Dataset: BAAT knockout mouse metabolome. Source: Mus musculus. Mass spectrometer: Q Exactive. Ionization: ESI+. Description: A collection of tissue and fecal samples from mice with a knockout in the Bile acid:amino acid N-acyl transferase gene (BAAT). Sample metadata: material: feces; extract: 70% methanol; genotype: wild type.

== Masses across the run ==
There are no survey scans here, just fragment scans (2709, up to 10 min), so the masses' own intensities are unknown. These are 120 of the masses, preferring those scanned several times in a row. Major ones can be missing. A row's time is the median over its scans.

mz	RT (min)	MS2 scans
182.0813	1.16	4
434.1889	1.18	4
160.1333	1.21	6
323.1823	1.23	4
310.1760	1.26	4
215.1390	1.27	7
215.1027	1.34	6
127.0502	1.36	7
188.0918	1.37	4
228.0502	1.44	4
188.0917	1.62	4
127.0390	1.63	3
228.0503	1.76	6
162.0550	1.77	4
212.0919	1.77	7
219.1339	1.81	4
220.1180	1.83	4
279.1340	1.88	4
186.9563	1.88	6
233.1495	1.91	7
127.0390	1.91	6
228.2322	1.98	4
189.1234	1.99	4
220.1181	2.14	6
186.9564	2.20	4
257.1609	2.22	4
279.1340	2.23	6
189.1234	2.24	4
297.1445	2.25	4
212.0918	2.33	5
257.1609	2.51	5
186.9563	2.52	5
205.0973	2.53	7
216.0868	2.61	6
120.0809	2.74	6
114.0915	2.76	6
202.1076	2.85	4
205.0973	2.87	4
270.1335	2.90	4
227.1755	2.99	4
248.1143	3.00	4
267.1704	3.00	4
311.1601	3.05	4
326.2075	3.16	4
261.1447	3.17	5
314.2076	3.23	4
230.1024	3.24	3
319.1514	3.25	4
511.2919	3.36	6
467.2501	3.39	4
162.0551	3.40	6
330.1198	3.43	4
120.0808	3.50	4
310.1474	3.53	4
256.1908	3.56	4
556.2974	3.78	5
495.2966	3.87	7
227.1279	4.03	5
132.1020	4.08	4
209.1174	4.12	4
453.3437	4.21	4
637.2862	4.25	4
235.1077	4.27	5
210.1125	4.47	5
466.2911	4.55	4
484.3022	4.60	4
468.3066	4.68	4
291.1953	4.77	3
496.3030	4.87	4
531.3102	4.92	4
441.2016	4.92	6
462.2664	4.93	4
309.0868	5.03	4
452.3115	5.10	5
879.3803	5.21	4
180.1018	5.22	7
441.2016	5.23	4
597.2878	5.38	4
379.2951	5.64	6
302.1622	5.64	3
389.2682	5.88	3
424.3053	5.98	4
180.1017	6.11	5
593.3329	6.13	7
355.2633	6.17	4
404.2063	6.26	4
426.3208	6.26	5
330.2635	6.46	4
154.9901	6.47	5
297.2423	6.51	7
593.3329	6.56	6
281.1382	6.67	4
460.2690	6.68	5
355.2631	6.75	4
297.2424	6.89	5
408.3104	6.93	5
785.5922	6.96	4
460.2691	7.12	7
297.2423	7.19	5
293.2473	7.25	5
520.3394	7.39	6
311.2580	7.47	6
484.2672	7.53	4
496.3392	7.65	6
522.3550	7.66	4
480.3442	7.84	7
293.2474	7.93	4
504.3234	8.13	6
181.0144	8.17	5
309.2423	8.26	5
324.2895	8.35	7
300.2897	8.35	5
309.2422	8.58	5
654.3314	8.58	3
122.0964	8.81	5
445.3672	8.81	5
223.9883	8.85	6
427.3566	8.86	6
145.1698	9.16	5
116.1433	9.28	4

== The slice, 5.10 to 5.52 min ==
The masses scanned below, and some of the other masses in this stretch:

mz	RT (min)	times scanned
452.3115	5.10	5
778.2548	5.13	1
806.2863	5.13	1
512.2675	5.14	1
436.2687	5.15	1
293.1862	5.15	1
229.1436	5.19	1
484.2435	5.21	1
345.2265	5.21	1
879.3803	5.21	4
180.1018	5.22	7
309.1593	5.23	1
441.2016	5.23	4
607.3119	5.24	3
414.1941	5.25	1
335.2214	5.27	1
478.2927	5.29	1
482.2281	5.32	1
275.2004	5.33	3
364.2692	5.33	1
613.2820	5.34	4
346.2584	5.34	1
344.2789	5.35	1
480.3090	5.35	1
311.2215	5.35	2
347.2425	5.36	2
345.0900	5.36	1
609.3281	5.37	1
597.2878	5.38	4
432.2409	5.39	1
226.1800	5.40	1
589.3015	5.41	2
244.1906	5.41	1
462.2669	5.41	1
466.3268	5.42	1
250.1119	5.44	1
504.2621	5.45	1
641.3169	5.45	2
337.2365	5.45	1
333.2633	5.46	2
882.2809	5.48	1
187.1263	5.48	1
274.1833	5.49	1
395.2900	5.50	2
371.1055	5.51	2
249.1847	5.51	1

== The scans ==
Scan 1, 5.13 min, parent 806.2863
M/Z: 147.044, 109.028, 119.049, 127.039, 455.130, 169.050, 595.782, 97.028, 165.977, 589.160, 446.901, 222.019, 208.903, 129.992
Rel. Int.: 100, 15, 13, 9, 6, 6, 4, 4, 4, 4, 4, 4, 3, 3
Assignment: C38H48NO18+; most likely C38H44O18 as [M+NH4]+. No structure assigned. Confidence 0.89.
Peak assignments: 97.028 = C5H5O2+; 109.028 = C6H5O2+; 119.049 = C8H7O+; 127.039 = C6H7O3+; 147.044 = C9H7O2+; 169.050 = C8H9O4+

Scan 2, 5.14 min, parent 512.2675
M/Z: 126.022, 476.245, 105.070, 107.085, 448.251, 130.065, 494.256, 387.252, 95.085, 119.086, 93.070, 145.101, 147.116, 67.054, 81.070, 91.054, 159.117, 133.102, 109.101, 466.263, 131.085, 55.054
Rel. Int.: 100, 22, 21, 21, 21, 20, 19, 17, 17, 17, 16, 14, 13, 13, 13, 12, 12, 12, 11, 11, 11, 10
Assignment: Ion formula C26H42NO7S+; adduct and structure open. Confidence 0.99.
Peak assignments: 55.054 = C4H7+; 67.054 = C5H7+; 81.070 = C6H9+; 91.054 = C7H7+; 93.070 = C7H9+; 95.085 = C7H11+; 105.070 = C8H9+; 107.085 = C8H11+; 109.101 = C8H13+; 119.086 = C9H11+; 126.022 = C2H8NO3S+; 130.065 = C9H8N+; 131.085 = C10H11+; 133.102 = C10H13+; 145.101 = C11H13+; 147.116 = C11H15+; 159.117 = C12H15+; 387.252 = C24H35O4+ (loss of C2H7NO3S); 448.251 = C25H38NO4S+ (loss of CH2O2 + H2O); 466.263 = C25H40NO5S+ (loss of CH2O2); 476.245 = C26H38NO5S+ (loss of 2 H2O); 494.256 = C26H40NO6S+ (loss of H2O)

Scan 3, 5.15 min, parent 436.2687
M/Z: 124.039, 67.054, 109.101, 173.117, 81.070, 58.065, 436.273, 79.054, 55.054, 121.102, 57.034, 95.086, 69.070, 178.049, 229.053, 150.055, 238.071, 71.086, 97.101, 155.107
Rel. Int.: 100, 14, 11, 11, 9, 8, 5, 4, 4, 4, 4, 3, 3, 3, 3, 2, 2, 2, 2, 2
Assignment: Formula candidates: C24H38NO6+ 0.88. If C24H38NO6+: assigned ions: 173.117 C9H17O3+, 109.101 C8H13+, 81.070 C6H9+, 67.054 C5H7+. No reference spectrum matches.

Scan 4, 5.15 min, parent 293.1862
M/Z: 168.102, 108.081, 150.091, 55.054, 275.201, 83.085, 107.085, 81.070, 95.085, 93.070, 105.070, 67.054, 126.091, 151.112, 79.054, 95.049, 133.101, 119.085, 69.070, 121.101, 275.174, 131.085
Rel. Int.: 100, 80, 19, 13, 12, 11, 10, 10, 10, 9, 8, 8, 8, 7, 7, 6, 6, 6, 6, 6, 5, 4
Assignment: Ion formula C16H25N2O3+; adduct and structure open. This scan alone may not settle the call. Confidence 0.94.
Peak assignments: 55.054 = C4H7+; 67.054 = C5H7+; 69.070 = C5H9+; 79.054 = C6H7+; 81.070 = C6H9+; 83.085 = C6H11+; 93.070 = C7H9+; 95.049 = C6H7O+ (loss of C10H18N2O2); 95.085 = C7H11+ (loss of C9H14N2O3); 105.070 = C8H9+ (loss of C8H16N2O3); 107.085 = C8H11+ (loss of C8H14N2O3); 108.081 = C7H10N+ (loss of C9H15NO3); 119.085 = C9H11+ (loss of C7H14N2O3); 121.101 = C9H13+ (loss of C7H12N2O3); 126.091 = C7H12NO+ (loss of C9H13NO2); 133.101 = C10H13+ (loss of C6H12N2O3); 150.091 = C9H12NO+ (loss of C7H13NO2); 151.112 = C10H15O+ (loss of C6H10N2O2); 168.102 = C9H14NO2+ (loss of C7H11NO); 275.174 = C16H23N2O2+ (loss of H2O)

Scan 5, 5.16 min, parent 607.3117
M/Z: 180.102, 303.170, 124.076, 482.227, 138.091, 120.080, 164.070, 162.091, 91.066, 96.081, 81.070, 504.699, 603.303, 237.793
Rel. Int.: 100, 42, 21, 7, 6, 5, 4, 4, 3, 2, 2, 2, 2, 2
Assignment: C33H43N4O7+; most likely C33H42N4O7 as [M+H]+. No structure assigned. Confidence 0.80.
Peak assignments: 120.080 = C8H10N+; 124.076 = C7H10NO+; 138.091 = C8H12NO+; 164.070 = C9H10NO2+; 180.102 = C10H14NO2+; 303.170 = C17H23N2O3+; 482.227 = C26H32N3O6+ (loss of C7H11NO)

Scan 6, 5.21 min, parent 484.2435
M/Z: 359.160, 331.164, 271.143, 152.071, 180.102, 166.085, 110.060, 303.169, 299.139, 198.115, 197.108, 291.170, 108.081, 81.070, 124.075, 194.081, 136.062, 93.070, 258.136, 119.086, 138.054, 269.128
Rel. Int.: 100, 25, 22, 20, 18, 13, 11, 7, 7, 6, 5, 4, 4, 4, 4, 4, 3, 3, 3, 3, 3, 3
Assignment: C26H34N3O6+; most likely C26H33N3O6 as [M+H]+. No structure assigned. Confidence 0.87.
Peak assignments: 81.070 = C6H9+; 108.081 = C7H10N+; 110.060 = C6H8NO+; 152.071 = C8H10NO2+; 166.085 = C9H12NO2+; 180.102 = C10H14NO2+; 197.108 = C13H13N2+; 271.143 = C16H19N2O2+; 291.170 = C16H23N2O3+ (loss of C10H11NO3); 299.139 = C17H19N2O3+ (loss of C9H15NO3); 303.169 = C17H23N2O3+ (loss of C9H11NO3); 331.164 = C18H23N2O4+ (loss of C8H11NO2); 359.160 = C19H23N2O5+ (loss of C7H11NO)

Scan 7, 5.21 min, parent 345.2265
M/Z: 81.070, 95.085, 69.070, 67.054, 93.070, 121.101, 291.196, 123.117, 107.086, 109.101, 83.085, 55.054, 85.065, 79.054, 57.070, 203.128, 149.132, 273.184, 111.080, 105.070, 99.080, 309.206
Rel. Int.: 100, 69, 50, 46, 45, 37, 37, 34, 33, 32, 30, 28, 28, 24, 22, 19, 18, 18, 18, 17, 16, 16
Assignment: Precursor loses 2 H2O to 309.206, 3 H2O to 291.196. Fragments with one fitting formula: 149.132 C11H17+, 123.117 C9H15+, 121.101 C9H13+, 111.080 C7H11O+, 109.101 C8H13+, 107.086 C8H11+, 105.070 C8H9+, 99.080 C6H11O+, 95.085 C7H11+, 93.070 C7H9+, 85.065 C5H9O+, 83.085 C6H11+, 81.070 C6H9+, 79.054 C6H7+, 69.070 C5H9+, 67.054 C5H7+, 57.070 C4H9+, 55.054 C4H7+. No formula scored well. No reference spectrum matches.

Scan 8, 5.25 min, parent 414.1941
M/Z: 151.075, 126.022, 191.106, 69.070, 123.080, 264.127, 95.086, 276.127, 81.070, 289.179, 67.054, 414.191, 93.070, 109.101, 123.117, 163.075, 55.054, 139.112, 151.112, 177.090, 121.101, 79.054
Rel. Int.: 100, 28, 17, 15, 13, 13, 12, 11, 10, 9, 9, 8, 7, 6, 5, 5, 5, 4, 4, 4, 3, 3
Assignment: C20H32NO6S+; most likely C20H31NO6S as [M+H]+. No structure assigned. Confidence 0.96.
Candidates for C20H31NO6S [M+H]+, with the chance of each: 21% Cc1c(O)cc2c(c1C)OC(C)(CCCC(C)C(=O)NCCS(=O)(=O)O)CC2 (in silico); 79% other
Peak assignments: 55.054 = C4H7+; 67.054 = C5H7+; 69.070 = C5H9+; 81.070 = C6H9+; 93.070 = C7H9+; 95.086 = C7H11+; 109.101 = C8H13+; 123.080 = C8H11O+; 123.117 = C9H15+; 126.022 = C2H8NO3S+; 139.112 = C9H15O+; 151.075 = C9H11O2+; 163.075 = C10H11O2+; 191.106 = C12H15O2+; 264.127 = C11H22NO4S+ (loss of C9H10O2); 276.127 = C12H22NO4S+ (loss of C8H10O2); 289.179 = C18H25O3+ (loss of C2H7NO3S); 414.191 = C20H32NO6S+ (precursor)

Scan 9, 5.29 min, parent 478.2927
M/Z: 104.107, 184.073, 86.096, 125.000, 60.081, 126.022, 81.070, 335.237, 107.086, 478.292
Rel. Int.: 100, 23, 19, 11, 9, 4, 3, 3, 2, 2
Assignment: C23H45NO7P+; most likely C23H44NO7P as [M+H]+. No structure assigned. Confidence 0.85. Class: Glycerophospholipids.
Peak assignments: 60.081 = C3H10N+; 86.096 = C5H12N+; 104.107 = C5H14NO+; 125.000 = C2H6O4P+; 184.073 = C5H15NO4P+; 478.292 = C23H45NO7P+ (precursor)

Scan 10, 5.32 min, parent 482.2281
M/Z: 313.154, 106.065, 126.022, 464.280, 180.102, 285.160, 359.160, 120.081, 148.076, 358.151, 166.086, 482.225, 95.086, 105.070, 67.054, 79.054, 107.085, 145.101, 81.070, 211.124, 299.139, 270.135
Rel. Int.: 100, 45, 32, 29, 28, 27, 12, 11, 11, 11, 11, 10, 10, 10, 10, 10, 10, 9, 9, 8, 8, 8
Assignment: Ion formula C26H32N3O6+; adduct and structure open. This ion alone may not settle the call. Confidence 0.93.
Peak assignments: 67.054 = C5H7+; 79.054 = C6H7+; 81.070 = C6H9+; 95.086 = C7H11+; 105.070 = C8H9+; 106.065 = C7H8N+; 107.085 = C8H11+; 120.081 = C8H10N+; 145.101 = C11H13+; 148.076 = C9H10NO+; 166.086 = C9H12NO2+; 180.102 = C10H14NO2+; 285.160 = C17H21N2O2+ (loss of C9H11NO4); 299.139 = C17H19N2O3+ (loss of C9H13NO3); 313.154 = C18H21N2O3+ (loss of C8H11NO3); 358.151 = C19H22N2O5+•; 359.160 = C19H23N2O5+ (loss of C7H9NO); 482.225 = C26H32N3O6+ (precursor)

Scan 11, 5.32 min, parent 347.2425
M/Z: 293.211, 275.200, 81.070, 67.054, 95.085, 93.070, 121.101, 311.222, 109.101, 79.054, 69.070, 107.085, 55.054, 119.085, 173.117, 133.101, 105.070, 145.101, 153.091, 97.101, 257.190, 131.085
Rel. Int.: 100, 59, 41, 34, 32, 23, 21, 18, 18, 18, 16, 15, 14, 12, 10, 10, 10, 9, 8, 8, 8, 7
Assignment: C18H35O6+; most likely C18H34O6 as [M+H]+. No structure assigned. Confidence 0.97.
Peak assignments: 55.054 = C4H7+; 67.054 = C5H7+; 69.070 = C5H9+; 79.054 = C6H7+; 81.070 = C6H9+; 93.070 = C7H9+; 95.085 = C7H11+; 97.101 = C7H13+; 105.070 = C8H9+; 107.085 = C8H11+; 109.101 = C8H13+; 119.085 = C9H11+; 121.101 = C9H13+; 131.085 = C10H11+; 133.101 = C10H13+; 145.101 = C11H13+; 153.091 = C9H13O2+; 173.117 = C9H17O3+ (loss of C9H18O3); 257.190 = C18H25O+; 275.200 = C18H27O2+; 293.211 = C18H29O3+ (loss of 3 H2O); 311.222 = C18H31O4+ (loss of 2 H2O)

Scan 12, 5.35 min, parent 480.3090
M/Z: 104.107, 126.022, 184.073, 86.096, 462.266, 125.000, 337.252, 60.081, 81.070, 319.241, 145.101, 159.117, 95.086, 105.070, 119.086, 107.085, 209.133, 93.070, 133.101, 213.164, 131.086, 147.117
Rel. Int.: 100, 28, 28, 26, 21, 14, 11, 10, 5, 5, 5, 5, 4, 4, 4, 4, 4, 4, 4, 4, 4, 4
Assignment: Probably LPC 15:1, C23H46NO7P, as [M+H]+. Confidence 0.88.
Peak assignments: 60.081 = C3H10N+; 81.070 = C6H9+; 86.096 = C5H12N+; 95.086 = C7H11+; 104.107 = C5H14NO+; 105.070 = C8H9+; 107.085 = C8H11+; 119.086 = C9H11+; 125.000 = C2H6O4P+; 145.101 = C11H13+; 159.117 = C12H15+; 184.073 = C5H15NO4P+

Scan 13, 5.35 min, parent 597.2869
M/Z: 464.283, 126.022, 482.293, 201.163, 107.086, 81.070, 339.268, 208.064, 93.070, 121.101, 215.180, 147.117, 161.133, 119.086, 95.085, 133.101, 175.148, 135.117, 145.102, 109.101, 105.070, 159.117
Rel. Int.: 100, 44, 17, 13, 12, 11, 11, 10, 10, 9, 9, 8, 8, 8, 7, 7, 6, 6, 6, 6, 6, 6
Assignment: Ion formula C26H49N2O9S2+; adduct and structure open.

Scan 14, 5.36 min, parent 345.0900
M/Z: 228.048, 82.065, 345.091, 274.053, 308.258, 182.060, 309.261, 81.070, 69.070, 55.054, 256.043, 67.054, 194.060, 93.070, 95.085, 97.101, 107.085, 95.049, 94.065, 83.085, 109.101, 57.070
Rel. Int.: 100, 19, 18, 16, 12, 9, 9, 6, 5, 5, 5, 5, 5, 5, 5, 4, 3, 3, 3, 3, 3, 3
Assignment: C17H17N2O4S+; most likely C17H16N2O4S as [M+H]+. No structure assigned. Confidence 0.80.
Peak assignments: 55.054 = C4H7+; 67.054 = C5H7+; 69.070 = C5H9+; 81.070 = C6H9+; 82.065 = C5H8N+; 93.070 = C7H9+; 95.085 = C7H11+; 182.060 = C12H8NO+ (loss of C5H9NO3S); 194.060 = C13H8NO+ (loss of C4H9NO3S); 228.048 = C13H10NOS+ (loss of C4H7NO3); 256.043 = C14H10NO2S+ (loss of C3H7NO2); 274.053 = C14H12NO3S+ (loss of C3H5NO); 345.091 = C17H17N2O4S+ (precursor)

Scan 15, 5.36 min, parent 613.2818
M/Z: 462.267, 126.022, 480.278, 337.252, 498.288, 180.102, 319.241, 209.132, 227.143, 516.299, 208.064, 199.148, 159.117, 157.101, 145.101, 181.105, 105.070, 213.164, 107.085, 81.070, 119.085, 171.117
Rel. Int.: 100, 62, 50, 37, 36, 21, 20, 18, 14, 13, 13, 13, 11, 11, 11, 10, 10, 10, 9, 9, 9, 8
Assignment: Ion formula C26H49N2O10S2+; adduct and structure open. Confidence 0.97.
Peak assignments: 81.070 = C6H9+; 105.070 = C8H9+; 107.085 = C8H11+; 119.085 = C9H11+; 126.022 = C2H8NO3S+; 145.101 = C11H13+; 157.101 = C12H13+; 159.117 = C12H15+; 171.117 = C13H15+; 180.102 = C10H14NO2+; 199.148 = C15H19+; 208.064 = C7H14NO4S+; 213.164 = C16H21+; 227.143 = C16H19O+; 516.299 = C26H46NO7S+ (loss of H3NO3S)

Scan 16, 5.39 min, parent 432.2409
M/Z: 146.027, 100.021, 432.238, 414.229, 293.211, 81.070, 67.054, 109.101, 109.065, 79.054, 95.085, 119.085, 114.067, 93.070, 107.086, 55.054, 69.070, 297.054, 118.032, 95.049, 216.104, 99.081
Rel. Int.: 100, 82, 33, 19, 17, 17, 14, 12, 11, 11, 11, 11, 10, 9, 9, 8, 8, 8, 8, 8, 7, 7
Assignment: Ion formula probably C21H38NO6S+. This scan alone may not settle the call. Confidence 0.70.
Peak assignments: 55.054 = C4H7+; 67.054 = C5H7+; 69.070 = C5H9+; 79.054 = C6H7+; 81.070 = C6H9+; 93.070 = C7H9+; 95.049 = C6H7O+; 95.085 = C7H11+; 99.081 = C6H11O+; 100.021 = C4H6NS+; 107.086 = C8H11+; 109.065 = C7H9O+; 109.101 = C8H13+; 118.032 = C4H8NOS+; 119.085 = C9H11+; 146.027 = C5H8NO2S+; 293.211 = C18H29O3+ (loss of C3H9NO3S); 414.229 = C21H36NO5S+ (loss of H2O); 432.238 = C21H38NO6S+ (precursor)

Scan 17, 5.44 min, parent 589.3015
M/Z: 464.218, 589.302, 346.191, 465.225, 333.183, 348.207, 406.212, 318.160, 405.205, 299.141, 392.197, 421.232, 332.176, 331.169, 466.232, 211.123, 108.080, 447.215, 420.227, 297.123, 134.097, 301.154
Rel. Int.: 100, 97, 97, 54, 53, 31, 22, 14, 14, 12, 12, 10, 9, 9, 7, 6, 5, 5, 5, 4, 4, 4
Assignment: C33H41N4O6+; most likely C33H40N4O6 as [M+H]+. No structure assigned. Confidence 0.85. Class: Tetrapyrroles and derivatives.
Candidates for C33H40N4O6 [M+H]+, with the chance of each: 10% CC=C1C(=CC2=NC(=Cc3[nH]c(CC4NC(=O)C(CC)=C4C)c(C)c3CCC(=O)O)C(CCC(=O)O)=C2C)NC(=O)C1C (in silico); 90% other
Peak assignments: 108.080 = C7H10N+; 211.123 = C14H15N2+; 297.123 = C17H17N2O3+; 299.141 = C20H17N3+•; 318.160 = C20H20N3O+; 331.169 = C23H23O2+; 332.176 = C21H22N3O+; 333.183 = C21H23N3O+•; 346.191 = C22H24N3O+; 348.207 = C22H26N3O+; 392.197 = C23H26N3O3+ (loss of C10H15NO3); 406.212 = C24H28N3O3+ (loss of C9H13NO3); 420.227 = C25H30N3O3+ (loss of C8H11NO3); 421.232 = C22H33N2O6+ (loss of C11H8N2); 447.215 = C28H31O5+ (loss of C5H10N4O); 464.218 = C26H30N3O5+ (loss of C7H11NO); 466.232 = C26H32N3O5+ (loss of C7H9NO); 589.302 = C33H41N4O6+ (precursor)

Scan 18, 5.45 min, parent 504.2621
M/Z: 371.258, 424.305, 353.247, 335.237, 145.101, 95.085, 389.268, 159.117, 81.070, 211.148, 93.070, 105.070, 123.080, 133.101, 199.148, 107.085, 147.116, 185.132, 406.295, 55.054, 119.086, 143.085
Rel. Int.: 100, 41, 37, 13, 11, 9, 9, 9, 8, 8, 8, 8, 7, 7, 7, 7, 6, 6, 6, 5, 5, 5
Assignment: Ion formula C24H42NO8S+; adduct and structure open.

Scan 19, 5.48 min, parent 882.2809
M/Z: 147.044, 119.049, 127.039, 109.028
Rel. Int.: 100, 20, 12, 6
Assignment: C43H48NO19+; most likely C43H44O19 as [M+NH4]+. No structure assigned. Confidence 0.99.
Candidates for C43H44O19 [M+NH4]+, with the chance of each: 7% CC(=O)OCC1OC(OC2(COC(=O)C=Cc3ccc(O)cc3)OC(COC(=O)C=Cc3ccc(O)cc3)C(O)C2OC(=O)C=Cc2ccc(O)cc2)C(OC(C)=O)C(O)C1O (in silico); 5% CC(=O)OCC1OC(OC2(COC(=O)C=Cc3ccc(O)cc3)OC(COC(=O)C=Cc3ccc(O)cc3)C(O)C2OC(=O)C=Cc2ccc(O)cc2)C(O)C(OC(C)=O)C1O (in silico); 5% CC(=O)OCC1(OC2OC(CO)C(OC(C)=O)C(O)C2OC(=O)C=Cc2ccc(O)cc2)OC(COC(=O)C=Cc2ccc(O)cc2)C(O)C1OC(=O)C=Cc1ccc(O)cc1; 83% other
Peak assignments: 109.028 = C6H5O2+; 119.049 = C8H7O+; 127.039 = C6H7O3+; 147.044 = C9H7O2+

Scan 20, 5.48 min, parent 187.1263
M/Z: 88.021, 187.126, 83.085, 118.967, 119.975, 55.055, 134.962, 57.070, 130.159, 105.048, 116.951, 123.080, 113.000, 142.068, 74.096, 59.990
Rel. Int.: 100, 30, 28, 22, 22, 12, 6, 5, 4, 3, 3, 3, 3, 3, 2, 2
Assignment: [M+H]+ of C9H18N2S, probably 3-cyclohexyl-1,1-dimethylthiourea, CN(C)C(=S)NC1CCCCC1. Confidence 0.74.
Candidates for C9H18N2S [M+H]+, with the chance of each: 74% 3-cyclohexyl-1,1-dimethylthiourea, CN(C)C(=S)NC1CCCCC1; 26% other
Peak assignments: 55.055 = C4H7+ (loss of C5H12N2S); 57.070 = C4H9+ (loss of C5H10N2S); 83.085 = C6H11+ from *C1CCCCC1; 88.021 = C3H6NS+ (loss of C6H13N); 187.126 = C9H19N2S+ (precursor)

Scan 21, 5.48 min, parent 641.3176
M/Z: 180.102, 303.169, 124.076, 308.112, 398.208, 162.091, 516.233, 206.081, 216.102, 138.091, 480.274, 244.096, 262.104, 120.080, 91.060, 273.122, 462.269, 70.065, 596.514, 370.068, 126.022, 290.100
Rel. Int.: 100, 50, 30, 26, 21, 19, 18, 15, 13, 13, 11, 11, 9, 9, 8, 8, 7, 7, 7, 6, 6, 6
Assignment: Fragments with one fitting formula: 138.091 C8H12NO+, 124.076 C7H10NO+, 120.080 C8H10N+, 70.065 C4H8N+. No formula scored well. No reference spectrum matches.

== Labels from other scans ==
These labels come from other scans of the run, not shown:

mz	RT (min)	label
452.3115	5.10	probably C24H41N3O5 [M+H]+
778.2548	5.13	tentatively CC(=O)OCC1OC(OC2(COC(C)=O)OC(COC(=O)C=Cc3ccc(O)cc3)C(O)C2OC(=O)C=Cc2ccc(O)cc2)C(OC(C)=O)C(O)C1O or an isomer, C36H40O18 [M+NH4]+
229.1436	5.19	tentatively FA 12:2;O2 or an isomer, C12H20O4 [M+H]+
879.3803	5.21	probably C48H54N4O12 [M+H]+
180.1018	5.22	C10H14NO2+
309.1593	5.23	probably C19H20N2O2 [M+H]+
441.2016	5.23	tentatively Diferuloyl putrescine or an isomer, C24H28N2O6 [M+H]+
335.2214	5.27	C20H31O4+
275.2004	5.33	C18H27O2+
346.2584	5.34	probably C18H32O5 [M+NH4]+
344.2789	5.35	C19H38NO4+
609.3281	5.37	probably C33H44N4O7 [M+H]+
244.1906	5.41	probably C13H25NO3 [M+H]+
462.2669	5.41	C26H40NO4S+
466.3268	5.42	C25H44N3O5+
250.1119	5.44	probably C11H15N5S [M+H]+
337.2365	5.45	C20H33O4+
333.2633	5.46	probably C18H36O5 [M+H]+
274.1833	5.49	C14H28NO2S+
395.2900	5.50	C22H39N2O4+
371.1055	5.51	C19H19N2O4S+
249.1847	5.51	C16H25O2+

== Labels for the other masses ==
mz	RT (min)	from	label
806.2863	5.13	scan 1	probably C38H44O18 [M+NH4]+
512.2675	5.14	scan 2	C26H42NO7S+
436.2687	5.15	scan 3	unknown
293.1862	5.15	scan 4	probably C16H25N2O3+
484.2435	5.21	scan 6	probably C26H33N3O6 [M+H]+
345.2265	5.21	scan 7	unknown
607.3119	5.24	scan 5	probably C33H42N4O7 [M+H]+
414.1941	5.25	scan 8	probably C20H31NO6S [M+H]+
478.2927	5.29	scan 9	probably C23H44NO7P [M+H]+
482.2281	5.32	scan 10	probably C26H32N3O6+
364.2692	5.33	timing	probably [M+NH4]+ of the molecule that gives 347.2425 (C18H34O6)
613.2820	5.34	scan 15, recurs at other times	C26H49N2O10S2+ (perhaps background, or a peak's tail)
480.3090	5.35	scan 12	likely LPC 15:1, C23H46NO7P [M+H]+
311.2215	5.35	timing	probably [M+H-2H2O]+ of the molecule that gives 347.2425 (C18H34O6)
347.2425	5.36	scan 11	probably C18H34O6 [M+H]+
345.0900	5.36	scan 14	probably C17H16N2O4S [M+H]+
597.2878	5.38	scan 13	probably C26H49N2O9S2+
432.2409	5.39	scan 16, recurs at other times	tentatively C21H38NO6S+ (perhaps background, or a peak's tail)
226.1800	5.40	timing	probably [M+H-H2O]+ of the molecule that gives 244.1906 (C13H25NO3)
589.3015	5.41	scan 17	probably C33H40N4O6 [M+H]+
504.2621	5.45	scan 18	probably C24H42NO8S+
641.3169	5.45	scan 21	unknown
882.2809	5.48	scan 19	probably C43H44O19 [M+NH4]+
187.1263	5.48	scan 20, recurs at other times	likely 3-cyclohexyl-1,1-dimethylthiourea, C9H18N2S [M+H]+ (perhaps background, or a peak's tail)

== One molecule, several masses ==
- At 5.36 min, 3 masses probably come from one molecule, C18H34O6: 347.2425 [M+H]+, 364.2692 [M+NH4]+ and 311.2215 [M+H-2H2O]+.
- At 5.41 min, 2 masses probably come from one molecule, C13H25NO3: 244.1906 [M+H]+ and 226.1800 [M+H-H2O]+.